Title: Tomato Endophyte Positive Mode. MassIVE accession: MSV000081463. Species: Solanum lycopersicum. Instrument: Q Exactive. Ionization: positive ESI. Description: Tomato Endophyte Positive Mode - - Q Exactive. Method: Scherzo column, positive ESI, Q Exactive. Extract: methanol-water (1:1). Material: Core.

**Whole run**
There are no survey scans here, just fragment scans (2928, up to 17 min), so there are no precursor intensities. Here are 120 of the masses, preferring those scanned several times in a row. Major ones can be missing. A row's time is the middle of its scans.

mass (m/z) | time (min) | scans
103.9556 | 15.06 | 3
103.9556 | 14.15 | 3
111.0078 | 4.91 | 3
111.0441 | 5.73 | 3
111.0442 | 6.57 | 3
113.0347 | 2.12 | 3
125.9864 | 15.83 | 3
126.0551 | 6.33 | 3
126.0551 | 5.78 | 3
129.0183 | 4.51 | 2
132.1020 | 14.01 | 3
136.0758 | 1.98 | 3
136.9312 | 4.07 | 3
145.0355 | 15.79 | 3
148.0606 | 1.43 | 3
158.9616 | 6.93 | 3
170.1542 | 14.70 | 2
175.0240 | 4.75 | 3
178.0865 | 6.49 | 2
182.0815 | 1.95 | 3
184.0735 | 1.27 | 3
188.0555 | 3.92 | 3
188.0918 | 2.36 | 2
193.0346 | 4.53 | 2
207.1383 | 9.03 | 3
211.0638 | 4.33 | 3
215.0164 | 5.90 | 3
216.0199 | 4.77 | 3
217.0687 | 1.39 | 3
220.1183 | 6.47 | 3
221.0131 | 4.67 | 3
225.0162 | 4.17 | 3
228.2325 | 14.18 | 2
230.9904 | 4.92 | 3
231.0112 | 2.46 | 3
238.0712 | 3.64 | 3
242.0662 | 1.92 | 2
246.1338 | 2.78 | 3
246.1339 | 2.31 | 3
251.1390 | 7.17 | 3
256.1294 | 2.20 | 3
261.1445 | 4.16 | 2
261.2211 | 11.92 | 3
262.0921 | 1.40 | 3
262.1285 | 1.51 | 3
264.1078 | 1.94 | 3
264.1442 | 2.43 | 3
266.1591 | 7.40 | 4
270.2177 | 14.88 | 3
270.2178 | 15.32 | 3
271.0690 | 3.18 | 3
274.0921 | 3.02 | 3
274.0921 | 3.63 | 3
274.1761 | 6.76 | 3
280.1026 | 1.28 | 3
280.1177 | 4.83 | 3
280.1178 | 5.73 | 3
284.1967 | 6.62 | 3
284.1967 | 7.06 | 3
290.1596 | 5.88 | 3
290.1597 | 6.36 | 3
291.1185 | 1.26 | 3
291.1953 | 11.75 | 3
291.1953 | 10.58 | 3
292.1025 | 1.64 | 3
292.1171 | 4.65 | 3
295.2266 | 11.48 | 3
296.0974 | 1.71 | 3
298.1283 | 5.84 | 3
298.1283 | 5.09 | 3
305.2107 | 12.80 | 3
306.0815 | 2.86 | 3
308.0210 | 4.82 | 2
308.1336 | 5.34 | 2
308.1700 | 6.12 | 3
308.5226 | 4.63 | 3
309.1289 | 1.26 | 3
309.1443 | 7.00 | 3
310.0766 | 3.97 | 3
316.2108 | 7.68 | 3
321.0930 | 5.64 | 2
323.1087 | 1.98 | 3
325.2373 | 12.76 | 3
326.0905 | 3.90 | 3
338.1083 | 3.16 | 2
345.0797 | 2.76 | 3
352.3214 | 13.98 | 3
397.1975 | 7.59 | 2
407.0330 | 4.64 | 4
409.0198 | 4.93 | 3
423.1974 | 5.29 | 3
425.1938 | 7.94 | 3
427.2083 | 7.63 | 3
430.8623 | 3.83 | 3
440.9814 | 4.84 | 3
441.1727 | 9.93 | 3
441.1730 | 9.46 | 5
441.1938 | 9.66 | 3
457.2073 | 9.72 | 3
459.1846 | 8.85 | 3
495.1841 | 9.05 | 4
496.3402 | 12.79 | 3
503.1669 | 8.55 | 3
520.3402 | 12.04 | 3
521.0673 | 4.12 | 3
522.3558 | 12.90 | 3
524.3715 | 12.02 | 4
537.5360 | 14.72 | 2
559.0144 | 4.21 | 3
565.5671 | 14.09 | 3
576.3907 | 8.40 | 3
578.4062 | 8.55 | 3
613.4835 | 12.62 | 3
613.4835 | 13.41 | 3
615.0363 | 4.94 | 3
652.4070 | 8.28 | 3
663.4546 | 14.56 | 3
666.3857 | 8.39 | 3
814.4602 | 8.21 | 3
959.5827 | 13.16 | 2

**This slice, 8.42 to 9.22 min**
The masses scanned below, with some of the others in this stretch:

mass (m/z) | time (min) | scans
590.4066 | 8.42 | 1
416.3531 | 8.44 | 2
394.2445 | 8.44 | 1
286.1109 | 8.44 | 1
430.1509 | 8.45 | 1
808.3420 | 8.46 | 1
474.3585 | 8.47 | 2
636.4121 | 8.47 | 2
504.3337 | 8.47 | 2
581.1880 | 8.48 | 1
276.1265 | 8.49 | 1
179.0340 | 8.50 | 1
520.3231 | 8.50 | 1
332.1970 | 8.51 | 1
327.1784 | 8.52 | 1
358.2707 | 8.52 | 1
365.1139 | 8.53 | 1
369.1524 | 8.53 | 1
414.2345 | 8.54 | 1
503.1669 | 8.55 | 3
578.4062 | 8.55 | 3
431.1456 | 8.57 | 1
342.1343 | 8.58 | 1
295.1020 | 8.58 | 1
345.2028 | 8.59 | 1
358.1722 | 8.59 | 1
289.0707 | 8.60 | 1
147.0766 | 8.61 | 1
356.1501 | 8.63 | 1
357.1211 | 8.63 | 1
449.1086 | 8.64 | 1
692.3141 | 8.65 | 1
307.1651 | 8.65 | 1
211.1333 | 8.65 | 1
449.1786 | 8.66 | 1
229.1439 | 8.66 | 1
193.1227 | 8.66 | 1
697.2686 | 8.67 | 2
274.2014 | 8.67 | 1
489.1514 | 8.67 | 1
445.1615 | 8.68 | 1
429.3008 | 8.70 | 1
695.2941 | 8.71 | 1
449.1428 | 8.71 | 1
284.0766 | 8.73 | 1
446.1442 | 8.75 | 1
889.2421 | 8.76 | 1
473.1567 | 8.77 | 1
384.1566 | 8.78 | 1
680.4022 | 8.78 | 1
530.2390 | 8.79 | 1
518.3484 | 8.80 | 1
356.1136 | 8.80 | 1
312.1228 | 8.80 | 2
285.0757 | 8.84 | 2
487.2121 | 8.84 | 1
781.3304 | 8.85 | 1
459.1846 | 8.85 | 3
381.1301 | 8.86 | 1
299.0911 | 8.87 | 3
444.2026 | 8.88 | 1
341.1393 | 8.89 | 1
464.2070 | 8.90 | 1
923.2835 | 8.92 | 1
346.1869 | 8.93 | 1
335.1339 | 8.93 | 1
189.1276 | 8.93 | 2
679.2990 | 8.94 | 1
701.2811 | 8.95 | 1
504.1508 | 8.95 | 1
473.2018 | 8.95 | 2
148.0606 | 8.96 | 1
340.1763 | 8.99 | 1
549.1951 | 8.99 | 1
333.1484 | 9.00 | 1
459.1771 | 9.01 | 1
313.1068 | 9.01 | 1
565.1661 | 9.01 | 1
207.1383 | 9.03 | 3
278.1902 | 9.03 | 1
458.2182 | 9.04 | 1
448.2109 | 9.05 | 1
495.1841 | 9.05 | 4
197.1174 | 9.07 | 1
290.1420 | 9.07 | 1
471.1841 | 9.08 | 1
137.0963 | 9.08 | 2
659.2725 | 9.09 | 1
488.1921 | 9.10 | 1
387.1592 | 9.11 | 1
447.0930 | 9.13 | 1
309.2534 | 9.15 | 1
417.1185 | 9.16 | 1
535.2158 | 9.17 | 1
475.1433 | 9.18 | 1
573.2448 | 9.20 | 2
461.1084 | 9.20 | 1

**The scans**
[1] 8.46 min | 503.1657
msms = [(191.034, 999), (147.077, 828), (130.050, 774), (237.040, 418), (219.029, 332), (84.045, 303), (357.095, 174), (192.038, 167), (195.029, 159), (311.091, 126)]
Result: C24H27N2O10+; most likely C24H26N2O10 as [M+H]+. No structure assigned.
Assigned peaks: 311.091 = C18H15O5+ | 237.040 = C11H9O6+ | 219.029 = C11H7O5+ | 195.029 = C9H7O5+ | 191.034 = C10H7O4+ | 147.077 = C5H11N2O3+ | 130.050 = C5H8NO3+ | 84.045 = C4H6NO+

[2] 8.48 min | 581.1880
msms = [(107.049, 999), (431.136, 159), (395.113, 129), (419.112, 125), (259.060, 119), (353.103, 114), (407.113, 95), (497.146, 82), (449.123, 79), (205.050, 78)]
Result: C27H33O14+; most likely C27H32O14 as [M+H]+. No structure assigned.
Assigned peaks: 497.146 = C26H25O10+ | 449.123 = C25H21O8+ | 431.136 = C22H23O9+ | 419.112 = C24H19O7+ | 353.103 = C20H17O6+ | 259.060 = C14H11O5+ | 205.050 = C11H9O4+ | 107.049 = C7H7O+
Candidates for C27H34O15 [M+H-H2O]+, with the chance of each: Phloretin + C-Hex, C-Hex, O=C(CCc1ccc(O)cc1)c1c(O)c(C2OC(CO)C(O)C(O)C2O)c(O)c(C2OC(CO)C(O)C(O)C2O)c1O, p=10% | other, p=90%

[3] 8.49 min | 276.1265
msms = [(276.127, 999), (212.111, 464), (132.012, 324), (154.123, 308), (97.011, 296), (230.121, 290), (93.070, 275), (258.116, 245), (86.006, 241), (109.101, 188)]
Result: [M+H]+ of C12H21NO4S; best candidate, uncertain: 2-(7-carboxyheptyl)-1,3-thiazolidine-4-carboxylic acid, O=C(O)CCCCCCCC1NC(C(=O)O)CS1.
Assigned peaks: 276.127 = precursor | 258.116 = C12H20NO3S+ (H2O lost) | 230.121 = C11H20NO2S+ (CH2O2 lost) | 212.111 = C11H18NOS+ (CH2O2 + H2O lost) | 154.123 = C9H16NO+ | 132.012 = C4H6NO2S+ | 109.101 = C8H13+ | 97.011 = C5H5S+ | 93.070 = C7H9+ | 86.006 = C3H4NS+
Candidates for C12H21NO4S [M+H]+, with the chance of each: 2-(7-carboxyheptyl)-1,3-thiazolidine-4-carboxylic acid, O=C(O)CCCCCCCC1NC(C(=O)O)CS1, p=68% | other, p=32%

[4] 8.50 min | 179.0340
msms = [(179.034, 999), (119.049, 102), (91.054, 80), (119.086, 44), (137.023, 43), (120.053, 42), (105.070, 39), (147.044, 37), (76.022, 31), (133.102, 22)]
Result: Composition C9H7O4+; not identified further.

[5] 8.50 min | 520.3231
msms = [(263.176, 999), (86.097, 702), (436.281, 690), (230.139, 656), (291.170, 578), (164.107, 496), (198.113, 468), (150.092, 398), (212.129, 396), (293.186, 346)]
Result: Small ions: 164.107 C10H14NO+, 150.092 C9H12NO+, 86.097 C5H12N+. Formula: undetermined. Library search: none.

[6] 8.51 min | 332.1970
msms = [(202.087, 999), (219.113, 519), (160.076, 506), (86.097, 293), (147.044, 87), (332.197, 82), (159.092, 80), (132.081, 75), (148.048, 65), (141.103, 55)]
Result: Tentatively COC(=O)C(Cc1c[nH]c2ccccc12)NC(=O)C(N)CC(C)C or a related isomer (C18H25N3O3, [M+H]+).
Assigned peaks: 332.197 = precursor | 219.113 = C12H15N2O2+ | 202.087 = C12H12NO2+ | 160.076 = C10H10NO+ | 159.092 = C10H11N2+ | 147.044 = C9H7O2+ | 141.103 = C7H13N2O+ | 132.081 = C9H10N+ | 86.097 = C5H12N+

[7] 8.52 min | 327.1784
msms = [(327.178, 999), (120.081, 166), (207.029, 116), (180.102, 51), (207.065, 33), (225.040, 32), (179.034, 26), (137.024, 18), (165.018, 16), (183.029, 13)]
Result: Small ions: 120.081 C8H10N+. Formula: undetermined. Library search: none.

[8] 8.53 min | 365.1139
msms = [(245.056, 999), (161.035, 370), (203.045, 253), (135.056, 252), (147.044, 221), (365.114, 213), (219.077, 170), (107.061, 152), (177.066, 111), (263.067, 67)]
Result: Ranked ion formulas (unconfirmed): C20H17N2O5+, score 0.70. Top candidate: [M+H]+ of C20H16N2O5. Assuming C20H17N2O5+: assigned ions: 263.067 C12H11N2O5+, 245.056 C12H9N2O4+, 219.077 C11H11N2O3+, 203.045 C10H7N2O3+, 177.066 C9H9N2O2+, 161.035 C8H5N2O2+, 147.044 C9H7O2+, 135.056 C7H7N2O+, 107.061 C6H7N2+. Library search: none.

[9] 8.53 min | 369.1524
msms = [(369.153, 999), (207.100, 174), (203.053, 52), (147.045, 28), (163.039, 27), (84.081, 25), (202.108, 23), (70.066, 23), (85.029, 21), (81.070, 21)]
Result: Losses from the precursor: C6H10O5 to 207.100. Small ions: 85.029 C4H5O2+, 84.081 C5H10N+, 81.070 C6H9+, 70.066 C4H8N+. Formula: undetermined. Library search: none.

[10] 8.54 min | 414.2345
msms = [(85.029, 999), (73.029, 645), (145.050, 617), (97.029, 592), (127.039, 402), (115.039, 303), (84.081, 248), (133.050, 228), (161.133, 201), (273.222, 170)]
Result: Composition C17H36NO10+; not identified further.
Assigned peaks: 161.133 = C12H17+ | 145.050 = C6H9O4+ | 133.050 = C5H9O4+ | 127.039 = C6H7O3+ | 115.039 = C5H7O3+ | 97.029 = C5H5O2+ | 85.029 = C4H5O2+ | 73.029 = C3H5O2+

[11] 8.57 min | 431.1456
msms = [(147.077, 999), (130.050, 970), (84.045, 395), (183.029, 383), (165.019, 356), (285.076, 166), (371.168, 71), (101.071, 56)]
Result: C21H23N2O8+; most likely C21H22N2O8 as [M+H]+. No structure assigned.
Assigned peaks: 285.076 = C16H13O5+ | 183.029 = C8H7O5+ | 165.019 = C8H5O4+ | 147.077 = C5H11N2O3+ | 130.050 = C5H8NO3+ | 101.071 = C4H9N2O+ | 84.045 = C4H6NO+

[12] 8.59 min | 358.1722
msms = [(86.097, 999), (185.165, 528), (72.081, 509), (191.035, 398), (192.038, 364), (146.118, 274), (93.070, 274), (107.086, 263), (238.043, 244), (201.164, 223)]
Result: Small ions: 146.118 C7H16NO2+, 107.086 C8H11+, 93.070 C7H9+, 86.097 C5H12N+, 72.081 C4H10N+. Formula: undetermined. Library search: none.

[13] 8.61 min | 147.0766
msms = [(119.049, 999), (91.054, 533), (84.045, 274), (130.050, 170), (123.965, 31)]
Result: Composition C5H11N2O3+; not identified further. Much of the strong signal is not assigned to this ion.

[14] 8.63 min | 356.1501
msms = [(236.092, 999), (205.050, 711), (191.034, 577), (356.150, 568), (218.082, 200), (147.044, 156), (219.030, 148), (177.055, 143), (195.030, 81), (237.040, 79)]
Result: C20H22NO5+; most likely C20H21NO5 as [M+H]+. No structure assigned. Class: Flavonoids.
Assigned peaks: 356.150 = precursor | 236.092 = C12H14NO4+ | 219.030 = C11H7O5+ | 218.082 = C12H12NO3+ | 205.050 = C11H9O4+ | 195.030 = C9H7O5+ | 191.034 = C10H7O4+ | 177.055 = C10H9O3+ | 147.044 = C9H7O2+
Candidates for C20H21NO5 [M+H]+, with the chance of each: CN1CCCC1c1c(O)cc2c(c1O)C(=O)CC(c1ccc(O)cc1)O2 (in silico), p=12% | other, p=88%

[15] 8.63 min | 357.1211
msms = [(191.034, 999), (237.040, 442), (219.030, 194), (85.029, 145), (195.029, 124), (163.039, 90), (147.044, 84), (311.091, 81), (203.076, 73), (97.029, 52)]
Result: Small ions: 97.029 C5H5O2+, 85.029 C4H5O2+. Ranked ion formulas (unconfirmed): C15H22N2O6P+, score 0.36; C16H22ClN2O5+, score 0.11. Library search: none.

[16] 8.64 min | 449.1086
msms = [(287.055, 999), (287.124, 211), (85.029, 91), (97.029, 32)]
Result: Kaempferol-3-O-glucoside, C21H20O11, [M+H]+, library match (level 2). SMILES O=c1c(OC2OC(CO)C(O)C(O)C2O)c(-c2ccc(O)cc2)oc2cc(O)cc(O)c12 Ambiguous: Kaempferol-4'-glucoside (O=c1c(O)c(-c2ccc(OC3OC(CO)C(O)C(O)C3O)cc2)oc2cc(O)cc(O)c12) fits too.
Assigned peaks: 287.055 = C15H11O6+ | 97.029 = C5H5O2+ | 85.029 = C4H5O2+

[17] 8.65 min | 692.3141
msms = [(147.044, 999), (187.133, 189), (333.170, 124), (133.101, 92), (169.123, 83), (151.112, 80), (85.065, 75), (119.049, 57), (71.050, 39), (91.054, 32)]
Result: C31H50NO16+; most likely C31H46O16 as [M+NH4]+. No structure assigned.
Assigned peaks: 333.170 = C19H25O5+ | 187.133 = C10H19O3+ | 169.123 = C10H17O2+ | 151.112 = C10H15O+ | 147.044 = C9H7O2+ | 133.101 = C10H13+ | 119.049 = C8H7O+ | 85.065 = C5H9O+

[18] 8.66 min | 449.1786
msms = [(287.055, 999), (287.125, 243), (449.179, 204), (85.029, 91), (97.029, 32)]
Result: C21H30NaO9+; most likely C21H30O9 as [M+Na]+. No structure assigned.

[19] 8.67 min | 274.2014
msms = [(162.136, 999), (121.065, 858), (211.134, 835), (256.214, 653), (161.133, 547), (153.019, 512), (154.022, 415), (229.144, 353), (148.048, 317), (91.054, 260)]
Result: Tentative composition C14H28NO4+.
Assigned peaks: 229.144 = C12H21O4+ (C2H7N lost) | 211.134 = C12H19O3+ | 161.133 = C12H17+ | 121.065 = C8H9O+ | 91.054 = C7H7+

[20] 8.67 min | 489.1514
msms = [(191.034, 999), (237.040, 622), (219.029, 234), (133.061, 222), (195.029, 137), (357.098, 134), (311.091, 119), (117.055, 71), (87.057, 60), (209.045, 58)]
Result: Small ions: 117.055 C5H9O3+. Ranked ion formulas (unconfirmed): C23H25N2O10+, score 0.34. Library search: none.

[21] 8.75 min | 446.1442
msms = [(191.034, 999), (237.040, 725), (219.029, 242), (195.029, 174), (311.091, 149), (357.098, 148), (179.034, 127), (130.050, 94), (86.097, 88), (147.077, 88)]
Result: Tentative composition C22H24NO9+.
Assigned peaks: 357.098 = C19H17O7+ (C3H7NO2 lost) | 311.091 = C18H15O5+ | 237.040 = C11H9O6+ | 219.029 = C11H7O5+ | 195.029 = C9H7O5+ | 191.034 = C10H7O4+ | 179.034 = C9H7O4+ | 130.050 = C5H8NO3+ | 86.097 = C5H12N+

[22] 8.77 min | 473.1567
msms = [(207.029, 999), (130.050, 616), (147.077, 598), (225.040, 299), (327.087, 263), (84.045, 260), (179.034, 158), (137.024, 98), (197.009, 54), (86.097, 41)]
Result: Tentative composition C23H25N2O9+.
Assigned peaks: 327.087 = C18H15O6+ | 225.040 = C10H9O6+ | 207.029 = C10H7O5+ | 197.009 = C8H5O6+ | 179.034 = C9H7O4+ | 147.077 = C5H11N2O3+ | 137.024 = C7H5O3+ | 130.050 = C5H8NO3+ | 86.097 = C5H12N+ | 84.045 = C4H6NO+

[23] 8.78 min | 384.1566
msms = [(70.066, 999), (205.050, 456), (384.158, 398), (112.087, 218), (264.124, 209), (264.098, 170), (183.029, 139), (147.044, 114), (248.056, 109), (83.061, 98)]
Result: Ranked ion formulas (unconfirmed): C20H22N3O5+, score 0.51. Top candidate: [M+H]+ of C20H21N3O5. Assuming C20H22N3O5+: fragment formulas: 264.124 C14H18NO4+, 264.098 C12H14N3O4+, 248.056 C12H10NO5+, 205.050 C11H9O4+, 183.029 C8H7O5+, 147.044 C9H7O2+, 112.087 C5H10N3+, 83.061 C4H7N2+, 70.066 C4H8N+. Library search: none.

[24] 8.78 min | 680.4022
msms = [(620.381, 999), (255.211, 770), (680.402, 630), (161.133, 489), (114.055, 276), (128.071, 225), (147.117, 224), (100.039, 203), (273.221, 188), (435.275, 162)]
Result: Losses from the precursor: C2H4O2 to 620.381. Ranked ion formulas (unconfirmed): C36H58NO11+, score 0.61. Assuming C36H58NO11+: fragment formulas: 620.381 C34H54NO9+, 435.275 C25H39O6+, 273.221 C19H29O+, 255.211 C19H27+, 161.133 C12H17+, 147.117 C11H15+, 128.071 C6H10NO2+, 114.055 C5H8NO2+, 100.039 C4H6NO2+. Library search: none.

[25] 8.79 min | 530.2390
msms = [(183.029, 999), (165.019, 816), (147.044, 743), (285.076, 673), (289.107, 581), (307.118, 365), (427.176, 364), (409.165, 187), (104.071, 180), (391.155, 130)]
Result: Tentative composition C28H36NO9+.
Assigned peaks: 427.176 = C24H27O7+ | 409.165 = C24H25O6+ | 307.118 = C16H19O6+ | 289.107 = C16H17O5+ | 285.076 = C16H13O5+ | 183.029 = C8H7O5+ | 165.019 = C8H5O4+ | 147.044 = C9H7O2+ | 104.071 = C4H10NO2+

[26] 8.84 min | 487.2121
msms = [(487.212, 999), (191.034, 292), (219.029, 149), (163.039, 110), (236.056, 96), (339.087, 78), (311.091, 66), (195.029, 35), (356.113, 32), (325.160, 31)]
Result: Losses from the precursor: C6H10O5 to 325.160. Formula: undetermined. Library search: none.

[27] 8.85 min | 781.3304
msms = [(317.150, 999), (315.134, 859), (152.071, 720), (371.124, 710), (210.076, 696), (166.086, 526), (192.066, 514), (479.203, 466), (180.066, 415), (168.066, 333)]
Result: Small ions: 168.066 C8H10NO3+, 152.071 C8H10NO2+. Formula: undetermined. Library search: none.

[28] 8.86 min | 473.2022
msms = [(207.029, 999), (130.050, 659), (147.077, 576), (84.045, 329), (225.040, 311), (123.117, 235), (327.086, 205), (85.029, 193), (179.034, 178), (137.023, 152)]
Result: C22H33O11+; most likely C22H32O11 as [M+H]+. No structure assigned. A better scan would help confirm this.
Assigned peaks: 225.040 = C10H9O6+ | 207.029 = C10H7O5+ | 179.034 = C9H7O4+ | 137.023 = C7H5O3+ | 123.117 = C9H15+ | 85.029 = C4H5O2+

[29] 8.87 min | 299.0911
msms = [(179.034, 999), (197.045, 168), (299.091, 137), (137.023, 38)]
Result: Tentative composition C17H15O5+.
Assigned peaks: 299.091 = precursor | 197.045 = C9H9O5+ | 179.034 = C9H7O4+

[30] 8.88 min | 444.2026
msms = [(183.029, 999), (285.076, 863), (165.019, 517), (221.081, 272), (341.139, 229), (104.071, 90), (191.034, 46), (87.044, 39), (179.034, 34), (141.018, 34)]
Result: Tentative composition C24H30NO7+. Another ion of the same compound would help confirm this.
Assigned peaks: 341.139 = C20H21O5+ | 285.076 = C16H13O5+ | 221.081 = C12H13O4+ | 191.034 = C10H7O4+ | 183.029 = C8H7O5+ | 165.019 = C8H5O4+

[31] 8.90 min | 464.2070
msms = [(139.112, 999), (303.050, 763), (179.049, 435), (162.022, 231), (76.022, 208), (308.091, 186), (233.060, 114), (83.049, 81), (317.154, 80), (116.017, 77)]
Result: C19H34N3O8S+; most likely C19H33N3O8S as [M+H]+. No structure assigned.
Assigned peaks: 317.154 = C14H25N2O4S+ | 308.091 = C10H18N3O6S+ | 162.022 = C5H8NO3S+ | 139.112 = C9H15O+ | 116.017 = C4H6NOS+ | 83.049 = C5H7O+ | 76.022 = C2H6NS+
Candidates for C19H33N3O8S [M+H]+, with the chance of each: GSHNA, CCCCCC1OC(O)CC1SCC(NC(=O)CCC(N)C(=O)O)C(=O)NCC(=O)O, p=26% | 4-hydroxynonenal glutathione, CCCCCC(O)C(CC=O)SCC(NC(=O)CCC(N)C(=O)O)C(=O)NCC(=O)O, p=19% | other, p=55%

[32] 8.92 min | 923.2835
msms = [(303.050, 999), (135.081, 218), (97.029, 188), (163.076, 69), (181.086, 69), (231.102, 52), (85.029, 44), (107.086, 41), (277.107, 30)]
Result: Tentative composition C42H51O23+.
Assigned peaks: 303.050 = C15H11O7+ | 231.102 = C14H15O3+ | 181.086 = C10H13O3+ | 163.076 = C10H11O2+ | 135.081 = C9H11O+ | 107.086 = C8H11+ | 97.029 = C5H5O2+ | 85.029 = C4H5O2+

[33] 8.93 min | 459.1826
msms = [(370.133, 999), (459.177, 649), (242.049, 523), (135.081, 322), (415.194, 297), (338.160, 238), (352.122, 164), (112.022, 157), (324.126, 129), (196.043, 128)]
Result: Losses from the precursor: CO2 to 415.194. Small ions: 135.081 C9H11O+. Formula: undetermined. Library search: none.

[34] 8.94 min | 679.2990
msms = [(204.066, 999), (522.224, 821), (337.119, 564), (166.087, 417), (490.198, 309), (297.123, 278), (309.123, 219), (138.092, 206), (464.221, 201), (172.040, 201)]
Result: [M+H]+ of C35H42N4O10; best candidate, uncertain: Hv-NCC-1, COC(=O)C1C(=O)c2c([nH]c(Cc3[nH]c(C=O)c(C)c3CCO)c2C)C1c1[nH]c(CC2NC(=O)C(C(O)CO)=C2C)c(C)c1CCC(=O)O.
Assigned peaks: 522.224 = C28H32N3O7+ | 490.198 = C27H28N3O6+ | 337.119 = C19H17N2O4+ | 309.123 = C18H17N2O3+ | 297.123 = C17H17N2O3+ | 204.066 = C11H10NO3+ | 172.040 = C10H6NO2+ | 166.087 = C9H12NO2+ | 138.092 = C8H12NO+
Candidates for C35H42N4O10 [M+H]+, with the chance of each: Hv-NCC-1, COC(=O)C1C(=O)c2c([nH]c(Cc3[nH]c(C=O)c(C)c3CCO)c2C)C1c1[nH]c(CC2NC(=O)C(C(O)CO)=C2C)c(C)c1CCC(=O)O, p=57% | other, p=43%

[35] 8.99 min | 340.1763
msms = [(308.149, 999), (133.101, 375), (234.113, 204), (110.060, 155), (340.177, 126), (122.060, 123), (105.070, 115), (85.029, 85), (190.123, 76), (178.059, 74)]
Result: Tentative composition C17H26NO6+.
Assigned peaks: 340.177 = precursor | 308.149 = C16H22NO5+ (CH4O lost) | 234.113 = C13H16NO3+ | 190.123 = C12H16NO+ | 133.101 = C10H13+ | 122.060 = C7H8NO+ | 110.060 = C6H8NO+ | 105.070 = C8H9+ | 85.029 = C4H5O2+

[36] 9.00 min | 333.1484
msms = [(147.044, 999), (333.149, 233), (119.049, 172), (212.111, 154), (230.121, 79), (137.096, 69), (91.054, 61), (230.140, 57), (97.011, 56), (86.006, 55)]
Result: C14H25N2O5S+; most likely C14H24N2O5S as [M+H]+. No structure assigned.
Assigned peaks: 333.149 = precursor | 230.140 = C11H20NO4+ | 230.121 = C11H20NO2S+ | 212.111 = C11H18NOS+ | 147.044 = C9H7O2+ | 137.096 = C9H13O+ | 119.049 = C8H7O+ | 97.011 = C5H5S+ | 91.054 = C7H7+ | 86.006 = C3H4NS+
Candidates for C14H24N2O5S [M+H]+, with the chance of each: O=C(O)CCCCCCCC1NC(C(=O)NCC(=O)O)CS1 (in silico), p=20% | other, p=80%

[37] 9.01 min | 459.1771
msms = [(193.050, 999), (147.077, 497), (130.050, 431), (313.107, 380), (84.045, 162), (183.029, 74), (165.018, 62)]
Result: C23H27N2O8+; most likely C23H26N2O8 as [M+H]+. No structure assigned. Class: Carboxylic acids and derivatives.
Assigned peaks: 313.107 = C18H17O5+ | 193.050 = C10H9O4+ | 183.029 = C8H7O5+ | 165.018 = C8H5O4+ | 147.077 = C5H11N2O3+ | 130.050 = C5H8NO3+ | 84.045 = C4H6NO+

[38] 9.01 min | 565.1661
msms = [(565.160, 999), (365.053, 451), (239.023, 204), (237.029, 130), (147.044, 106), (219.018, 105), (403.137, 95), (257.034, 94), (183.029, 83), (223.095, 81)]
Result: Formula: undetermined. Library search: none.

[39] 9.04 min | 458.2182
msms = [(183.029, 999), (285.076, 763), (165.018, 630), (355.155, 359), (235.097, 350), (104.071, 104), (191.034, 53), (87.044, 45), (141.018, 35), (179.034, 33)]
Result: Tentative composition C25H32NO7+.
Assigned peaks: 355.155 = C21H23O5+ | 285.076 = C16H13O5+ | 235.097 = C13H15O4+ | 191.034 = C10H7O4+ | 183.029 = C8H7O5+ | 165.018 = C8H5O4+ | 104.071 = C4H10NO2+ | 87.044 = C4H7O2+

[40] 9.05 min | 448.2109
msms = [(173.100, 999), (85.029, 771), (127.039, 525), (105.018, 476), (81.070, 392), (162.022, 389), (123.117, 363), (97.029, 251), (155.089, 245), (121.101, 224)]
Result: Tentative composition C19H34N3O7S+.
Assigned peaks: 173.100 = C9H17OS+ | 162.022 = C5H8NO3S+ | 155.089 = C9H15S+ | 127.039 = C6H7O3+ | 123.117 = C9H15+ | 121.101 = C9H13+ | 105.018 = C3H5O4+ | 97.029 = C5H5O2+ | 85.029 = C4H5O2+ | 81.070 = C6H9+

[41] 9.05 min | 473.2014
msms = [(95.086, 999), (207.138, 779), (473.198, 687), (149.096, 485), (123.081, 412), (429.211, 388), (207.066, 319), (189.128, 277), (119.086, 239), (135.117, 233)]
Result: Losses from the precursor: CO2 to 429.211, C12H20O10 to 149.096. Small ions: 149.096 C10H13O+, 135.117 C10H15+, 123.081 C8H11O+, 119.086 C9H11+, 95.086 C7H11+. Formula: undetermined. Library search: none.

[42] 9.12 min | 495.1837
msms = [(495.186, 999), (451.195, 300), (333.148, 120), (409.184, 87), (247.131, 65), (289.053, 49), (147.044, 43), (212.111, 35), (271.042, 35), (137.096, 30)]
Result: C22H32NaO11+; most likely C22H32O11 as [M+Na]+. No structure assigned. A better scan would help confirm this.
Assigned peaks: 495.186 = precursor | 451.195 = C21H32NaO9+ (CO2 lost) | 409.184 = C19H30NaO8+ (C3H2O3 lost) | 289.053 = C9H14NaO9+ | 271.042 = C9H12NaO8+ | 247.131 = C13H20NaO3+ | 147.044 = C9H7O2+ | 137.096 = C9H13O+

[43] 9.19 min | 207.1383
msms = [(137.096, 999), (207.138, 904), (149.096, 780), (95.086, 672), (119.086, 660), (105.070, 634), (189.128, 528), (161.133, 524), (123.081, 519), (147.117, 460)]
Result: Composition C13H19O2+; not identified further.
Assigned peaks: 207.138 = precursor | 189.128 = C13H17O+ (H2O lost) | 161.133 = C12H17+ (CH2O2 lost) | 149.096 = C10H13O+ (C3H6O lost) | 147.117 = C11H15+ (C2H4O2 lost) | 137.096 = C9H13O+ (C4H6O lost) | 123.081 = C8H11O+ (C5H8O lost) | 119.086 = C9H11+ (C4H8O2 lost) | 105.070 = C8H9+ | 95.086 = C7H11+
Candidates for C13H18O2 [M+H]+, with the chance of each: 4-Oxo-b-ionone, CC(=O)C=CC1=C(C)C(=O)CCC1(C)C, p=11% | 3,5,5-trimethyl-4-(3-oxobutylidene)cyclohex-2-en-1-one, CC(=O)CC=C1C(C)=CC(=O)CC1(C)C, p=3% | other, p=86%

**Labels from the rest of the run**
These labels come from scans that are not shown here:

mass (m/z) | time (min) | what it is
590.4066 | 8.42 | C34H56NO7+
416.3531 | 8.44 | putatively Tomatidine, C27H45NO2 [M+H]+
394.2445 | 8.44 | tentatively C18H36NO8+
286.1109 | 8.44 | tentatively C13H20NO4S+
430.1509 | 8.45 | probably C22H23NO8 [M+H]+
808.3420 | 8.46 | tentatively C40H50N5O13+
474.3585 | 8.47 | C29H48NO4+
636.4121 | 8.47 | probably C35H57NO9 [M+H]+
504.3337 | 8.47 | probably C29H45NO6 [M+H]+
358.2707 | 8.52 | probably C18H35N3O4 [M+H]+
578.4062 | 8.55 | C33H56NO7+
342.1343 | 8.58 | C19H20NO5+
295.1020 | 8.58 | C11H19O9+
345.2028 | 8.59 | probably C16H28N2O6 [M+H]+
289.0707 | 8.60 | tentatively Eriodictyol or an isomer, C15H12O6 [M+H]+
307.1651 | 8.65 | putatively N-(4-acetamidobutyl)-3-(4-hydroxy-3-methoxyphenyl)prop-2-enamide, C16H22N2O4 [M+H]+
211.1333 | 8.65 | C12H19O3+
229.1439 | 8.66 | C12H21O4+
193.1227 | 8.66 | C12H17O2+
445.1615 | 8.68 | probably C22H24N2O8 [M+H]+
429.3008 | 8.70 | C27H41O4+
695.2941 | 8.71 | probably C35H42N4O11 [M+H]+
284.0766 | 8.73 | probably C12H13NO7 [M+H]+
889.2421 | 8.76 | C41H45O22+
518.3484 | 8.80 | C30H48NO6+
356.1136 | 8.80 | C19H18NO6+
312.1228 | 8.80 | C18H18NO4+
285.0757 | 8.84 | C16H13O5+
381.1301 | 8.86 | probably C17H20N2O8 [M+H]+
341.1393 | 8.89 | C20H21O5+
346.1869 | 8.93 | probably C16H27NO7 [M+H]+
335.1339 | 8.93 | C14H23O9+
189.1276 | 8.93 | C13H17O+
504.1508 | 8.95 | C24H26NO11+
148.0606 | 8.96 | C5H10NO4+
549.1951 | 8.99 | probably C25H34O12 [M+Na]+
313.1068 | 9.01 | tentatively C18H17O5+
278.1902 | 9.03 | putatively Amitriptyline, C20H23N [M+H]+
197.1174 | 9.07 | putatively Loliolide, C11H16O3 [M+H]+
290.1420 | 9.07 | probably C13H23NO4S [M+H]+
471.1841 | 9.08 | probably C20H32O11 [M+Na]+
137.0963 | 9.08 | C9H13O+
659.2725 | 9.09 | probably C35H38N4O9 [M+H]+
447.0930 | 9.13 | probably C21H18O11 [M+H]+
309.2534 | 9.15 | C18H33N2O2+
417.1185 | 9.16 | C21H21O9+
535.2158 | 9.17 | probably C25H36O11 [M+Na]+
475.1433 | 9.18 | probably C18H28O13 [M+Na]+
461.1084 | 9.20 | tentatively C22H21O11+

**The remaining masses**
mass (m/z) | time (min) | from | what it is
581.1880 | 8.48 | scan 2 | probably C27H32O14 [M+H]+
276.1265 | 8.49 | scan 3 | tentatively 2-(7-carboxyheptyl)-1,3-thiazolidine-4-carboxylic acid, C12H21NO4S [M+H]+
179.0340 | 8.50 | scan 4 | probably C9H7O4+
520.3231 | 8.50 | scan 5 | not assigned
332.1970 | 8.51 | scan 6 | tentatively COC(=O)C(Cc1c[nH]c2ccccc12)NC(=O)C(N)CC(C)C or an isomer, C18H25N3O3 [M+H]+
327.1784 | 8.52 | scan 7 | not assigned
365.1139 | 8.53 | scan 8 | not assigned
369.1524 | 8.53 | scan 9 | not assigned
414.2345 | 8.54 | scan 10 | C17H36NO10+
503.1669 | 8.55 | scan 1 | probably C24H26N2O10 [M+H]+
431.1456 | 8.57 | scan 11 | probably C21H22N2O8 [M+H]+
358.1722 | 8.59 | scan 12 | not assigned
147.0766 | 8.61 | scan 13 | probably C5H11N2O3+ (the spectrum may be mixed)
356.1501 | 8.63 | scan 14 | probably C20H21NO5 [M+H]+
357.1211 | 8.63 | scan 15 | not assigned
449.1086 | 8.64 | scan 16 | putatively Kaempferol-3-O-glucoside or an isomer, C21H20O11 [M+H]+
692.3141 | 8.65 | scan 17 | probably C31H46O16 [M+NH4]+
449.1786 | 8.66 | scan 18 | probably C21H30O9 [M+Na]+
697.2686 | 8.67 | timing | probably [M+Na]+ of the molecule that gives 692.3141 (C31H46O16)
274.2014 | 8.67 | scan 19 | tentatively C14H28NO4+
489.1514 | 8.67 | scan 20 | not assigned
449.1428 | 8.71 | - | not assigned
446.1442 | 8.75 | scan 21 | tentatively C22H24NO9+
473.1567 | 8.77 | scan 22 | tentatively C23H25N2O9+
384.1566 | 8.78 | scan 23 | not assigned
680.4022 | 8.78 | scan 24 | not assigned
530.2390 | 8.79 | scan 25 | tentatively C28H36NO9+
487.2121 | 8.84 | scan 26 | not assigned
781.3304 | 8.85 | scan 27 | not assigned
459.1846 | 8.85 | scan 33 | not assigned
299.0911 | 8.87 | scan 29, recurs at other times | tentatively C17H15O5+ (perhaps background, or a peak's tail)
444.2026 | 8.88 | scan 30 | tentatively C24H30NO7+
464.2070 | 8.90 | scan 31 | probably C19H33N3O8S [M+H]+
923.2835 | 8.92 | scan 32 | tentatively C42H51O23+
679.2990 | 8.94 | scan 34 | tentatively Hv-NCC-1, C35H42N4O10 [M+H]+
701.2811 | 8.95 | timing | probably [M+Na]+ of the molecule that gives 679.2990 (tentatively Hv-NCC-1)
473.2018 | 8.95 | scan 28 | probably C22H32O11 [M+H]+
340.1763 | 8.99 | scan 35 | tentatively C17H26NO6+
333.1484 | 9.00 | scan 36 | probably C14H24N2O5S [M+H]+
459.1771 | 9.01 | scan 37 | probably C23H26N2O8 [M+H]+
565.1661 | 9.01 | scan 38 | not assigned
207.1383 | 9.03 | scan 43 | C13H19O2+
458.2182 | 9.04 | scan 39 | tentatively C25H32NO7+
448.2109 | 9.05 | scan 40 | tentatively C19H34N3O7S+
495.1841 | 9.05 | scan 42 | probably C22H32O11 [M+Na]+
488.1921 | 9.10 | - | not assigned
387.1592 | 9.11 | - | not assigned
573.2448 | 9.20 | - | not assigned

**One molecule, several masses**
- At 8.65 min, 2 masses probably come from one molecule, C31H46O16: 692.3141 [M+NH4]+ and 697.2686 [M+Na]+.
- At 8.94 min, 2 masses probably come from one molecule, tentatively Hv-NCC-1 (C35H42N4O10): 679.2990 [M+H]+ and 701.2811 [M+Na]+.